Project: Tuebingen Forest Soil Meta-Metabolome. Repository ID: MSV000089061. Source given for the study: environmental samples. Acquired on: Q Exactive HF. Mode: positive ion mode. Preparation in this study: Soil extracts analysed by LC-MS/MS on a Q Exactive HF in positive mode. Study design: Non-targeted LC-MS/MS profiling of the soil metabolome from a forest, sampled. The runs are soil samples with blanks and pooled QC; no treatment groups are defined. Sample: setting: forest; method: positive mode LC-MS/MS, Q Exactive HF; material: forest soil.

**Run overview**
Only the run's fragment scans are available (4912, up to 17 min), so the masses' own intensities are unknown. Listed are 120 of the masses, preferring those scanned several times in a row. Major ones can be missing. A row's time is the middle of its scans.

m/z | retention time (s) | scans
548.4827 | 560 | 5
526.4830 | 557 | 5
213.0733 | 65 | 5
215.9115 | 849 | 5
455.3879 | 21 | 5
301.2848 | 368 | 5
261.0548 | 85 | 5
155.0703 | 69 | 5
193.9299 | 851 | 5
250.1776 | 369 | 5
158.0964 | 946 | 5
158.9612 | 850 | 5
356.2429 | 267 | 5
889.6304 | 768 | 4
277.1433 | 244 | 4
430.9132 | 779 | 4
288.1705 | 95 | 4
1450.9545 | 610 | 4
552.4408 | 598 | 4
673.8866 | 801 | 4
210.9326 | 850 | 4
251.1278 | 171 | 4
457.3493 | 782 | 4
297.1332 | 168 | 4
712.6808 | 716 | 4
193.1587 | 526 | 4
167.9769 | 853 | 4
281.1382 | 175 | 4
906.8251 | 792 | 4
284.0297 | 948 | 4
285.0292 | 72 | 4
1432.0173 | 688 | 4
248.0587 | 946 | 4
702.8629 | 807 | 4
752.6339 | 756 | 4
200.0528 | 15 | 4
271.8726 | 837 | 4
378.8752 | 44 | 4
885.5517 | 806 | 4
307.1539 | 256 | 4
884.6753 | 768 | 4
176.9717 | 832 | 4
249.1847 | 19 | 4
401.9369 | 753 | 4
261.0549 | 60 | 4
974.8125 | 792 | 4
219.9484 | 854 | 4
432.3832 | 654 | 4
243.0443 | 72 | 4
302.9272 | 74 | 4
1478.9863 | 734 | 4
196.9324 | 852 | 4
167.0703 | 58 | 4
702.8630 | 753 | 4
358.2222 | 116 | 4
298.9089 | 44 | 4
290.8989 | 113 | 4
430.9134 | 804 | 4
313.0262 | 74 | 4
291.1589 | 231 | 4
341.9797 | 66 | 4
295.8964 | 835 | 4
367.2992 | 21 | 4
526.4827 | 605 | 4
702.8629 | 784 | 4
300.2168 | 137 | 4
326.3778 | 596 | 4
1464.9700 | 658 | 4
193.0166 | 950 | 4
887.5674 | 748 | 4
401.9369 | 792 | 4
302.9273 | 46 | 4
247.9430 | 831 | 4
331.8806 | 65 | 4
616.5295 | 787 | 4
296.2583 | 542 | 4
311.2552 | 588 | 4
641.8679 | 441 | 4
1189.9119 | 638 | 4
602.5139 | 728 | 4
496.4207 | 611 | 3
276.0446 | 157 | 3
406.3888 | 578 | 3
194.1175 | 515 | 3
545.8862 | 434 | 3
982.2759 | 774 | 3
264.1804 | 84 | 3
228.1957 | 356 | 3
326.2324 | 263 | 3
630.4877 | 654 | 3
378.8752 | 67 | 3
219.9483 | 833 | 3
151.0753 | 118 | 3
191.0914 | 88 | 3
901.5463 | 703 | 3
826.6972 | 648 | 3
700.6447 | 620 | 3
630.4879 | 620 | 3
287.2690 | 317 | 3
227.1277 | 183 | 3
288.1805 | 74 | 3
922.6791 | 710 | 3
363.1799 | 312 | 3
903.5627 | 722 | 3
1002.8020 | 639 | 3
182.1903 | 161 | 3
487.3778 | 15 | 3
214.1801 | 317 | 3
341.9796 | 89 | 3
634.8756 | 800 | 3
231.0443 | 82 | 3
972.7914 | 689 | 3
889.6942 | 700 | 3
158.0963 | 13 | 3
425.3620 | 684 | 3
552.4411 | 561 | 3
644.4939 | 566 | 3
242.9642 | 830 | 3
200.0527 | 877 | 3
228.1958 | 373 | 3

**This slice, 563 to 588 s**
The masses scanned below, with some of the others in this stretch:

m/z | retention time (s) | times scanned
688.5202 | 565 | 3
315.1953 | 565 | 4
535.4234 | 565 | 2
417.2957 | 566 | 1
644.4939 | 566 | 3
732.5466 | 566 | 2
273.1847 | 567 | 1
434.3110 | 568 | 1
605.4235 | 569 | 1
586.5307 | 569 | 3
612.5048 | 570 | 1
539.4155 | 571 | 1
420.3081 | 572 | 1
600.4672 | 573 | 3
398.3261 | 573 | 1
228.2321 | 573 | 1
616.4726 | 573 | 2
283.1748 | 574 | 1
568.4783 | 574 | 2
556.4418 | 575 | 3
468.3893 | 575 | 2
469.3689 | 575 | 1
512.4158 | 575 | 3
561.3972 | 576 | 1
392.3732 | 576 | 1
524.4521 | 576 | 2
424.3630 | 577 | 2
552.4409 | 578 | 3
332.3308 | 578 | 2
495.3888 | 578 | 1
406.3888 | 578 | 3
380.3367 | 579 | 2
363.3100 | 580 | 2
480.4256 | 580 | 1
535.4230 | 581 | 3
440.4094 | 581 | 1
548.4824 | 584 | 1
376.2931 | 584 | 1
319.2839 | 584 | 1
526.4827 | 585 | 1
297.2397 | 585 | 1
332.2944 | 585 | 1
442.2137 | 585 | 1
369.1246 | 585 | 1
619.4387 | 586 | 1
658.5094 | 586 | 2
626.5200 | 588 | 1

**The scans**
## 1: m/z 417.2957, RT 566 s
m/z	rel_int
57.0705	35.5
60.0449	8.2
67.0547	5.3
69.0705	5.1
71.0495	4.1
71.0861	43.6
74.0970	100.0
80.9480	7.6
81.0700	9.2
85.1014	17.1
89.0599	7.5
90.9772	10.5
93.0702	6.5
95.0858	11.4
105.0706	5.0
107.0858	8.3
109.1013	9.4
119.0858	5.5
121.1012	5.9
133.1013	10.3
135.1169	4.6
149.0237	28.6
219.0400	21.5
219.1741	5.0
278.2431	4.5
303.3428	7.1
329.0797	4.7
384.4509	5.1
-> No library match. Formula: undetermined. Fragments with one fitting formula: 119.0858 C9H11+, 109.1013 C8H13+, 107.0858 C8H11+, 95.0858 C7H11+, 93.0702 C7H9+, 89.0599 C4H9O2+, 85.1014 C6H13+, 81.0700 C6H9+, 74.0970 C4H12N+, 71.0861 C5H11+, 67.0547 C5H7+, 60.0449 C2H6NO+.

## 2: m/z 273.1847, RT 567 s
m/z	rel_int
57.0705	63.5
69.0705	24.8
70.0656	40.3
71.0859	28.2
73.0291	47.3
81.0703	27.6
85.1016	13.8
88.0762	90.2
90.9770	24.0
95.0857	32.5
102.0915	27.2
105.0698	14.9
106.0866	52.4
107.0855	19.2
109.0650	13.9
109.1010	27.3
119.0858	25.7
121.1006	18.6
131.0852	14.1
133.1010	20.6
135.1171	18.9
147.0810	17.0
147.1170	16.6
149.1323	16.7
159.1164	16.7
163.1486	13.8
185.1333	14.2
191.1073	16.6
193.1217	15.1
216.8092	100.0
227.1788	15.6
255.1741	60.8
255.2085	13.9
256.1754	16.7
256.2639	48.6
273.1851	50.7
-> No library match. Formula: undetermined. Losses from the precursor: H2O to 255.1741, CH2O2 to 227.1788. Fragments with one fitting formula: 163.1486 C12H19+, 149.1323 C11H17+, 147.1170 C11H15+, 135.1171 C10H15+, 119.0858 C9H11+, 109.1010 C8H13+, 109.0650 C7H9O+, 107.0855 C8H11+, 105.0698 C8H9+, 95.0857 C7H11+, 85.1016 C6H13+, 81.0703 C6H9+, 71.0859 C5H11+, 70.0656 C4H8N+, 69.0705 C5H9+.

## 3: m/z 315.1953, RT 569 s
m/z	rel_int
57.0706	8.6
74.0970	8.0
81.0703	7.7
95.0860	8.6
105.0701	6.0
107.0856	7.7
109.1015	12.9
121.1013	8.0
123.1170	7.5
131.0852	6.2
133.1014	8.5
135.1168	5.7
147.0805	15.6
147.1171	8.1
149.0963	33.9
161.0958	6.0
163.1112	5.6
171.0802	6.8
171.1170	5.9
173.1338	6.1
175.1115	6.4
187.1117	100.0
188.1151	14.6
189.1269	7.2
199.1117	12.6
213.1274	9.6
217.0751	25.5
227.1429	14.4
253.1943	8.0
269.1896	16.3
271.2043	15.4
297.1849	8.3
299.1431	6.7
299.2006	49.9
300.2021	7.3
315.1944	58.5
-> The ion is C20H27O3+. Confidence 1.00. Likely class: Prenol lipids.
Fragment ions: m/z 315.1944 precursor; m/z 297.1849 C20H25O2+; m/z 269.1896 C19H25O+; m/z 227.1429 C16H19O+; m/z 213.1274 C15H17O+; m/z 199.1117 C14H15O+; m/z 189.1269 C13H17O+; m/z 187.1117 C13H15O+; m/z 175.1115 C12H15O+; m/z 173.1338 C13H17+; m/z 171.1170 C13H15+; m/z 171.0802 C12H11O+; m/z 163.1112 C11H15O+; m/z 161.0958 C11H13O+; m/z 149.0963 C10H13O+; m/z 147.1171 C11H15+; m/z 147.0805 C10H11O+; m/z 135.1168 C10H15+; m/z 131.0852 C10H11+; m/z 123.1170 C9H15+; m/z 109.1015 C8H13+; m/z 107.0856 C8H11+; m/z 105.0701 C8H9+; m/z 95.0860 C7H11+; m/z 81.0703 C6H9+; m/z 57.0706 C4H9+

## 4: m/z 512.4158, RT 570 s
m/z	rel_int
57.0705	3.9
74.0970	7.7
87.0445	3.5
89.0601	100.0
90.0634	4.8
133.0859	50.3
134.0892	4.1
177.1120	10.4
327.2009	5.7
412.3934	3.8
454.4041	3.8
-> C26H58NO8+; most likely C26H54O8 as [M+NH4]+. No structure assigned. Confidence 0.93. Likely class: Organooxygen compounds.
Fragment ions: m/z 177.1120 C8H17O4+; m/z 89.0601 C4H9O2+

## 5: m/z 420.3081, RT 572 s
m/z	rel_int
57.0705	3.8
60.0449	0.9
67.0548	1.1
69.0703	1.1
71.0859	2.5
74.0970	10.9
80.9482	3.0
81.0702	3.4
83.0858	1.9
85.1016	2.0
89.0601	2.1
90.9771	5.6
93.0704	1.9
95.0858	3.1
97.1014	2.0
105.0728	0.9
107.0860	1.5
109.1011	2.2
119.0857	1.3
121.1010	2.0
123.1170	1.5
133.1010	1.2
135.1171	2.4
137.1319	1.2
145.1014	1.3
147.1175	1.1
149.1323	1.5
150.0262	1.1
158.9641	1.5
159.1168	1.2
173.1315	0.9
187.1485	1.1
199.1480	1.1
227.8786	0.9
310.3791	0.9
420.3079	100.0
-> Best ion formula, uncertain: C23H43NNaO4+. This ion alone may not settle the call. Confidence 0.80.
Fragment ions: m/z 420.3079 precursor; m/z 199.1480 C15H19+; m/z 187.1485 C14H19+; m/z 159.1168 C12H15+; m/z 149.1323 C11H17+; m/z 147.1175 C11H15+; m/z 145.1014 C11H13+; m/z 137.1319 C10H17+; m/z 135.1171 C10H15+; m/z 123.1170 C9H15+; m/z 119.0857 C9H11+; m/z 109.1011 C8H13+; m/z 107.0860 C8H11+; m/z 97.1014 C7H13+; m/z 95.0858 C7H11+; m/z 93.0704 C7H9+; m/z 85.1016 C6H13+; m/z 83.0858 C6H11+; m/z 81.0702 C6H9+; m/z 74.0970 C4H12N+; m/z 71.0859 C5H11+; m/z 69.0703 C5H9+; m/z 67.0548 C5H7+; m/z 60.0449 C2H6NO+; m/z 57.0705 C4H9+

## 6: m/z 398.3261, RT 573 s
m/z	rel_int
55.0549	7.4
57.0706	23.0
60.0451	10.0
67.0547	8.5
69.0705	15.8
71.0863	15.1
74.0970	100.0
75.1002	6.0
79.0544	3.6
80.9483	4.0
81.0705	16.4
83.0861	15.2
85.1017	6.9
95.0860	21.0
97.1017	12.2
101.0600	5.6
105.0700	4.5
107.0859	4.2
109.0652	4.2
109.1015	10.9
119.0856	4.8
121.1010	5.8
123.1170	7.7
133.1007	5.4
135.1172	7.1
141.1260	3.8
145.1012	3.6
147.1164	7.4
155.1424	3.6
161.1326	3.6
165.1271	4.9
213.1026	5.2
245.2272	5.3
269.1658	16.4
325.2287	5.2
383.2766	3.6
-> Best ion formula, uncertain: C23H44NO4+. Confidence 0.82.
Fragment ions: m/z 165.1271 C11H17O+; m/z 147.1164 C11H15+; m/z 135.1172 C10H15+; m/z 123.1170 C9H15+; m/z 119.0856 C9H11+; m/z 109.1015 C8H13+; m/z 109.0652 C7H9O+; m/z 107.0859 C8H11+; m/z 105.0700 C8H9+; m/z 101.0600 C5H9O2+; m/z 97.1017 C7H13+; m/z 95.0860 C7H11+; m/z 85.1017 C6H13+; m/z 83.0861 C6H11+; m/z 81.0705 C6H9+; m/z 74.0970 C4H12N+; m/z 71.0863 C5H11+; m/z 69.0705 C5H9+; m/z 67.0547 C5H7+; m/z 60.0451 C2H6NO+; m/z 57.0706 C4H9+; m/z 55.0549 C4H7+

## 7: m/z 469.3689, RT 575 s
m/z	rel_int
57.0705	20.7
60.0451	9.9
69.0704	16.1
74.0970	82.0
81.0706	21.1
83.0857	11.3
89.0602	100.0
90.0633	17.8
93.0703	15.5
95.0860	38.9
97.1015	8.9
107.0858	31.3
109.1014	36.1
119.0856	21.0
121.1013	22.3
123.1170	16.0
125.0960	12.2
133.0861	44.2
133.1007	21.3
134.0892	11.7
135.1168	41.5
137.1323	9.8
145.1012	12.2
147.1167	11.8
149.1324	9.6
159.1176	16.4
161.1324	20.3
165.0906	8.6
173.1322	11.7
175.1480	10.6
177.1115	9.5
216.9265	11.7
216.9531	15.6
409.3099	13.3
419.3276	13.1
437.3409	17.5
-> The ion is C31H49O3+. Confidence 0.99.
Fragment ions: m/z 409.3099 C28H41O2+; m/z 175.1480 C13H19+; m/z 173.1322 C13H17+; m/z 165.0906 C10H13O2+; m/z 161.1324 C12H17+; m/z 159.1176 C12H15+; m/z 149.1324 C11H17+; m/z 147.1167 C11H15+; m/z 145.1012 C11H13+; m/z 137.1323 C10H17+; m/z 135.1168 C10H15+; m/z 125.0960 C8H13O+; m/z 123.1170 C9H15+; m/z 119.0856 C9H11+; m/z 109.1014 C8H13+; m/z 107.0858 C8H11+; m/z 97.1015 C7H13+; m/z 95.0860 C7H11+; m/z 93.0703 C7H9+; m/z 83.0857 C6H11+; m/z 81.0706 C6H9+; m/z 69.0704 C5H9+; m/z 57.0705 C4H9+

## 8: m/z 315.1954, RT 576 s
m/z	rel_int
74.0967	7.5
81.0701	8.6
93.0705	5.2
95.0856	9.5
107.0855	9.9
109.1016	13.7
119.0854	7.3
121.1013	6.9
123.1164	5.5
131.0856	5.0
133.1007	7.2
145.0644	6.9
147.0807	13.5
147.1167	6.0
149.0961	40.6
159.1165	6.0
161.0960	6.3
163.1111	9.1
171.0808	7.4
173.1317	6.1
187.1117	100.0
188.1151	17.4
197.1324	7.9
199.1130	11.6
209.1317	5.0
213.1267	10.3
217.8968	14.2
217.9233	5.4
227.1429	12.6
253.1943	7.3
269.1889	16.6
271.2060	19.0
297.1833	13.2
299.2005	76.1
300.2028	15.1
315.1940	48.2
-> The ion is C20H27O3+. Confidence 1.00. Likely class: Prenol lipids.
Fragment ions: m/z 315.1940 precursor; m/z 271.2060 C19H27O+; m/z 227.1429 C16H19O+; m/z 199.1130 C14H15O+; m/z 197.1324 C15H17+; m/z 187.1117 C13H15O+; m/z 171.0808 C12H11O+; m/z 163.1111 C11H15O+; m/z 161.0960 C11H13O+; m/z 159.1165 C12H15+; m/z 149.0961 C10H13O+; m/z 147.1167 C11H15+; m/z 147.0807 C10H11O+; m/z 145.0644 C10H9O+; m/z 131.0856 C10H11+; m/z 123.1164 C9H15+; m/z 119.0854 C9H11+; m/z 109.1016 C8H13+; m/z 107.0855 C8H11+; m/z 95.0856 C7H11+; m/z 93.0705 C7H9+; m/z 81.0701 C6H9+

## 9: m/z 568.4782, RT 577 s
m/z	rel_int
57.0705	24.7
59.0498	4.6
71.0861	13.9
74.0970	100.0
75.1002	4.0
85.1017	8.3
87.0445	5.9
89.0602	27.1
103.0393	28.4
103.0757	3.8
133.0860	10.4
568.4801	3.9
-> The ion is C30H66NO8+. Confidence 0.97. Likely class: Organooxygen compounds.
Fragment ions: m/z 568.4801 precursor; m/z 103.0393 C4H7O3+; m/z 87.0445 C4H7O2+; m/z 85.1017 C6H13+; m/z 71.0861 C5H11+; m/z 59.0498 C3H7O+; m/z 57.0705 C4H9+

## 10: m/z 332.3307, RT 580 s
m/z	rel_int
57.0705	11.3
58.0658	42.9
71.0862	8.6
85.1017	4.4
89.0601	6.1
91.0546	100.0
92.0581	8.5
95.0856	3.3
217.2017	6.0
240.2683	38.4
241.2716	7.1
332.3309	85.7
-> Benzyl-dimethyl-tetradecylammonium, CCCCCCCCCCCCCC[N+](C)(C)Cc1ccccc1 or a close isomer (C23H42N, [M]+). Confidence 0.93. Likely class: Benzene and substituted derivatives.
Fragment ions: m/z 332.3309 precursor; m/z 240.2683 C16H34N+; m/z 91.0546 C7H7+; m/z 85.1017 C6H13+; m/z 71.0862 C5H11+; m/z 58.0658 C3H8N+; m/z 57.0705 C4H9+

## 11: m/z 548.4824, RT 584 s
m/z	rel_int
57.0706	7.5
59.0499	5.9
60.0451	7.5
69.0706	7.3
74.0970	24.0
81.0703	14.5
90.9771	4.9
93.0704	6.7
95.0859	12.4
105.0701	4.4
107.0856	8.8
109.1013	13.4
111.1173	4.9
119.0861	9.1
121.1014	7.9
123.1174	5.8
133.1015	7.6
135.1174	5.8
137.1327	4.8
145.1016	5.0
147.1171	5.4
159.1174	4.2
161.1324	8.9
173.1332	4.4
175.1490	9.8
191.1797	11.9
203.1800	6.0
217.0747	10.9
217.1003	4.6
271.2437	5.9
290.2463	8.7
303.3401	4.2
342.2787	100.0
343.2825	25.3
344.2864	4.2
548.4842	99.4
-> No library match. Formula: undetermined. Fragments with one fitting formula: 161.1324 C12H17+, 147.1171 C11H15+, 145.1016 C11H13+, 135.1174 C10H15+, 123.1174 C9H15+, 119.0861 C9H11+, 109.1013 C8H13+, 107.0856 C8H11+, 95.0859 C7H11+, 93.0704 C7H9+, 81.0703 C6H9+, 74.0970 C4H12N+.

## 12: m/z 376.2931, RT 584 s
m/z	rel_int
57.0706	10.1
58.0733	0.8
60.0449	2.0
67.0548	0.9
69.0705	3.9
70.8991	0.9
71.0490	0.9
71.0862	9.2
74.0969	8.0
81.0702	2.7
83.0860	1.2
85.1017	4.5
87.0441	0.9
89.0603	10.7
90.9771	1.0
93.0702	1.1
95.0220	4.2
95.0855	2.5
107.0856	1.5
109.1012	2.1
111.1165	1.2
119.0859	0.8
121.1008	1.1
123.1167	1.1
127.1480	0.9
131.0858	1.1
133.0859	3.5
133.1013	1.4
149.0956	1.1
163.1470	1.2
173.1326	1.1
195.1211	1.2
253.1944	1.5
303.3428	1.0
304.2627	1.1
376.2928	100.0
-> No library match. Formula: undetermined. Fragments with one fitting formula: 173.1326 C13H17+, 131.0858 C10H11+, 127.1480 C9H19+, 123.1167 C9H15+, 119.0859 C9H11+, 109.1012 C8H13+, 107.0856 C8H11+, 95.0855 C7H11+, 93.0702 C7H9+, 89.0603 C4H9O2+, 87.0441 C4H7O2+, 85.1017 C6H13+, 83.0860 C6H11+, 81.0702 C6H9+, 74.0969 C4H12N+, 71.0490 C4H7O+, 67.0548 C5H7+, 60.0449 C2H6NO+.

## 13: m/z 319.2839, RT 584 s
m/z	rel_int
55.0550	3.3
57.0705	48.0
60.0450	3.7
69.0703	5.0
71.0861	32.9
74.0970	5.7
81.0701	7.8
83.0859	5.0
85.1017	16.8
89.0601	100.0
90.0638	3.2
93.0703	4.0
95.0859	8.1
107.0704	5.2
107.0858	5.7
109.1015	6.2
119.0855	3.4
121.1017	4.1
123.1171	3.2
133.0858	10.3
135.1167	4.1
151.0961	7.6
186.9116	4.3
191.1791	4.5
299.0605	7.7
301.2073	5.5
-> [M+H]+ of C18H38O4; probably Triethylene Glycol Monododecyl Ether, CCCCCCCCCCCCOCCOCCOCCO or a near isomer. Confidence 0.73. Likely class: Organooxygen compounds.
Fragment ions: m/z 151.0961 C6H15O4+; m/z 135.1167 C10H15+; m/z 109.1015 C8H13+; m/z 107.0858 C8H11+; m/z 107.0704 C4H11O3+; m/z 95.0859 C7H11+; m/z 93.0703 C7H9+; m/z 85.1017 C6H13+; m/z 83.0859 C6H11+; m/z 81.0701 C6H9+; m/z 71.0861 C5H11+; m/z 69.0703 C5H9+; m/z 57.0705 C4H9+

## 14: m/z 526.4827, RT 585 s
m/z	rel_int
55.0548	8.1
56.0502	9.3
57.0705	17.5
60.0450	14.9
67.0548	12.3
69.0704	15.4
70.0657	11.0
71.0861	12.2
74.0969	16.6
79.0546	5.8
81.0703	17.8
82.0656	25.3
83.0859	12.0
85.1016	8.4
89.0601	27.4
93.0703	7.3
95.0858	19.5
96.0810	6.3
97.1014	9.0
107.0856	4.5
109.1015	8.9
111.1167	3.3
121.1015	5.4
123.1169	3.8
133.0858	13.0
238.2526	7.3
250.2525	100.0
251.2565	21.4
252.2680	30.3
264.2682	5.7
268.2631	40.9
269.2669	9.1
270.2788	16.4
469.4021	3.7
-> The ion is C32H64NO4+. Confidence 1.00.
Fragment ions: m/z 270.2788 C17H36NO+; m/z 268.2631 C17H34NO+; m/z 264.2682 C18H34N+; m/z 250.2525 C17H32N+; m/z 238.2526 C16H32N+; m/z 109.1015 C8H13+; m/z 107.0856 C8H11+; m/z 97.1014 C7H13+; m/z 96.0810 C6H10N+; m/z 95.0858 C7H11+; m/z 93.0703 C7H9+; m/z 85.1016 C6H13+; m/z 83.0859 C6H11+; m/z 82.0656 C5H8N+; m/z 81.0703 C6H9+; m/z 79.0546 C6H7+; m/z 74.0969 C4H12N+; m/z 71.0861 C5H11+; m/z 70.0657 C4H8N+; m/z 69.0704 C5H9+; m/z 67.0548 C5H7+; m/z 60.0450 C2H6NO+; m/z 57.0705 C4H9+; m/z 56.0502 C3H6N+; m/z 55.0548 C4H7+

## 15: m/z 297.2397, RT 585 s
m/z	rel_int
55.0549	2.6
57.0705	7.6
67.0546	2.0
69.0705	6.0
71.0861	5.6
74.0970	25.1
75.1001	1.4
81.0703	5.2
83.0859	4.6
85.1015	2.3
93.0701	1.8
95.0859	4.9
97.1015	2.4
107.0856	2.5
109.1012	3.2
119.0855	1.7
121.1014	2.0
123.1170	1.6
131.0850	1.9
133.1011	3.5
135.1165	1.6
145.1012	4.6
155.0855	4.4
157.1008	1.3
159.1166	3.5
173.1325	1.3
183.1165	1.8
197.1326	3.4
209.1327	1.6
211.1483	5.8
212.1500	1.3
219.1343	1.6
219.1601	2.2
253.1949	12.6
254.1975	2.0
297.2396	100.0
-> The ion is C16H34NaO3+. This ion alone may not settle the call.

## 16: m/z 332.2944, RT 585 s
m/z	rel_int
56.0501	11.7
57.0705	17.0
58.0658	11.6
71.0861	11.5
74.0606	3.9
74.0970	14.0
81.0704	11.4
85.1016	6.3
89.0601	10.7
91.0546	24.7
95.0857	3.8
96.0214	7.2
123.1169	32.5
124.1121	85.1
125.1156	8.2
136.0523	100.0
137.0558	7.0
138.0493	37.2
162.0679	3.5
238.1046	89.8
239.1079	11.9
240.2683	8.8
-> Best ion formula, uncertain: C22H38NO+. Much of the strong signal is not assigned to this ion.

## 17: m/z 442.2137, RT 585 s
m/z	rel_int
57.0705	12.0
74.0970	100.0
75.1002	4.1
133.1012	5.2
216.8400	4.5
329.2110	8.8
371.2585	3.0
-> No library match. Tentative formulas, best first: C25H33NO4P+ 0.31. Fragments with one fitting formula: 74.0970 C4H12N+.

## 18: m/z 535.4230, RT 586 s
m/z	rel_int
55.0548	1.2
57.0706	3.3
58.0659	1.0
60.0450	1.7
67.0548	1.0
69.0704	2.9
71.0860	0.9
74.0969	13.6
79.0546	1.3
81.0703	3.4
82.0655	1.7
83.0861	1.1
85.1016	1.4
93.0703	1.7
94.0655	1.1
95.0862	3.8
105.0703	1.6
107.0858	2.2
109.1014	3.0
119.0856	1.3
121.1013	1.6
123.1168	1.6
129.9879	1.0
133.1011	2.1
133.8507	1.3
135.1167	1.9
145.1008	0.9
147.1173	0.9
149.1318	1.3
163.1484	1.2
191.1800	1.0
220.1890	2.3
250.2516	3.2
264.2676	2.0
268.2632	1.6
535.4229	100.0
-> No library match. Formula: undetermined. Fragments with one fitting formula: 163.1484 C12H19+, 147.1173 C11H15+, 135.1167 C10H15+, 123.1168 C9H15+, 119.0856 C9H11+, 109.1014 C8H13+, 107.0858 C8H11+, 105.0703 C8H9+, 95.0862 C7H11+, 94.0655 C6H8N+, 93.0703 C7H9+, 85.1016 C6H13+, 83.0861 C6H11+, 82.0655 C5H8N+, 81.0703 C6H9+, 79.0546 C6H7+, 74.0969 C4H12N+, 71.0860 C5H11+, 69.0704 C5H9+, 67.0548 C5H7+, 55.0548 C4H7+.

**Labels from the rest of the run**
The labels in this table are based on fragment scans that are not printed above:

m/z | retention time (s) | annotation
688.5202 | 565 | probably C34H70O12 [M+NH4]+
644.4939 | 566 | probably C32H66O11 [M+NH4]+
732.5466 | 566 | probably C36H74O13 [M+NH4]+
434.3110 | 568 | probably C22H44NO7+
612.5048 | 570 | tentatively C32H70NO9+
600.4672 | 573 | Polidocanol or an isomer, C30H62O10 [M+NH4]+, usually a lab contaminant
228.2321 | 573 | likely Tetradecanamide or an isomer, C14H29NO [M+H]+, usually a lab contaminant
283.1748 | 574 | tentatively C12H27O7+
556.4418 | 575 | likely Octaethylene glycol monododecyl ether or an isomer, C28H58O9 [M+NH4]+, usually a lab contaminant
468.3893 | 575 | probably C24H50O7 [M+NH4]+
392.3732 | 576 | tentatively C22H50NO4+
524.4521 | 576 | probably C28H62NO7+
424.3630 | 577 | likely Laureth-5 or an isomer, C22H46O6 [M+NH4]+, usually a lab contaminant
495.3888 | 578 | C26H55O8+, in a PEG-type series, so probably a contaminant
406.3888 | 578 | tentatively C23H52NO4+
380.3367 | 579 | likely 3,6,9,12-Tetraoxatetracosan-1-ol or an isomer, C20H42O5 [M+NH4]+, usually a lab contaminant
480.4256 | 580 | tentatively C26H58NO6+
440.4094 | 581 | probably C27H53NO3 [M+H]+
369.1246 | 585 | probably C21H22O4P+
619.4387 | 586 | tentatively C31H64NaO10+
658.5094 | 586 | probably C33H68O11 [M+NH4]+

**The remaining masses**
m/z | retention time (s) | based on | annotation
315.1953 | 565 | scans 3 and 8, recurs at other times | C20H27O3+ (perhaps background, or a peak's tail)
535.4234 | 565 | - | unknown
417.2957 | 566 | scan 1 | unknown
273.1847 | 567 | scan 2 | unknown
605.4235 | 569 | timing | probably [M+Na]+ of the molecule that gives 600.4672 (Polidocanol or an isomer), usually a lab contaminant
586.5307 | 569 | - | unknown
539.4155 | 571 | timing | probably [M+H]+ of the molecule that gives 556.4418 (likely Octaethylene glycol monododecyl ether or an isomer), usually a lab contaminant
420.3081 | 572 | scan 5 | tentatively C23H43NNaO4+
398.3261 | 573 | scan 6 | tentatively C23H44NO4+
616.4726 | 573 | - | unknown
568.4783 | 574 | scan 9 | C30H66NO8+
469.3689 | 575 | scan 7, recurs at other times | C31H49O3+ (perhaps background, or a peak's tail)
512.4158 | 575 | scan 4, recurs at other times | probably C26H54O8 [M+NH4]+ (perhaps background, or a peak's tail)
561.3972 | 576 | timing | probably [M+Na]+ of the molecule that gives 556.4418 (likely Octaethylene glycol monododecyl ether or an isomer), usually a lab contaminant
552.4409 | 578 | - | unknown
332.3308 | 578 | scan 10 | Benzyl-dimethyl-tetradecylammonium or an isomer, C23H42N [M]+, usually a lab contaminant
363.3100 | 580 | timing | probably [M+H]+ of the molecule that gives 380.3367 (likely 3,6,9,12-Tetraoxatetracosan-1-ol or an isomer), usually a lab contaminant
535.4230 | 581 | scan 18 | unknown
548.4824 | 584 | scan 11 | unknown
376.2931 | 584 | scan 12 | unknown
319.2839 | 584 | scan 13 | likely Triethylene Glycol Monododecyl Ether or an isomer, C18H38O4 [M+H]+, usually a lab contaminant
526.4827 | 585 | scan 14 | C32H64NO4+
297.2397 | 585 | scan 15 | probably C16H34NaO3+
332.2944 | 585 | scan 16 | tentatively C22H38NO+ (the spectrum may be mixed)
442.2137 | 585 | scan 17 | unknown
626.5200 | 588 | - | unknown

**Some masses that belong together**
- At 573 s, 2 masses probably come from one molecule, Polidocanol or an isomer (C30H62O10), usually a lab contaminant: 600.4672 [M+NH4]+ and 605.4235 [M+Na]+.
- At 575 s, 3 masses probably come from one molecule, likely Octaethylene glycol monododecyl ether or an isomer (C28H58O9), usually a lab contaminant: 556.4418 [M+NH4]+, 539.4155 [M+H]+ and 561.3972 [M+Na]+.
- At 579 s, 2 masses probably come from one molecule, likely 3,6,9,12-Tetraoxatetracosan-1-ol or an isomer (C20H42O5), usually a lab contaminant: 380.3367 [M+NH4]+ and 363.3100 [M+H]+.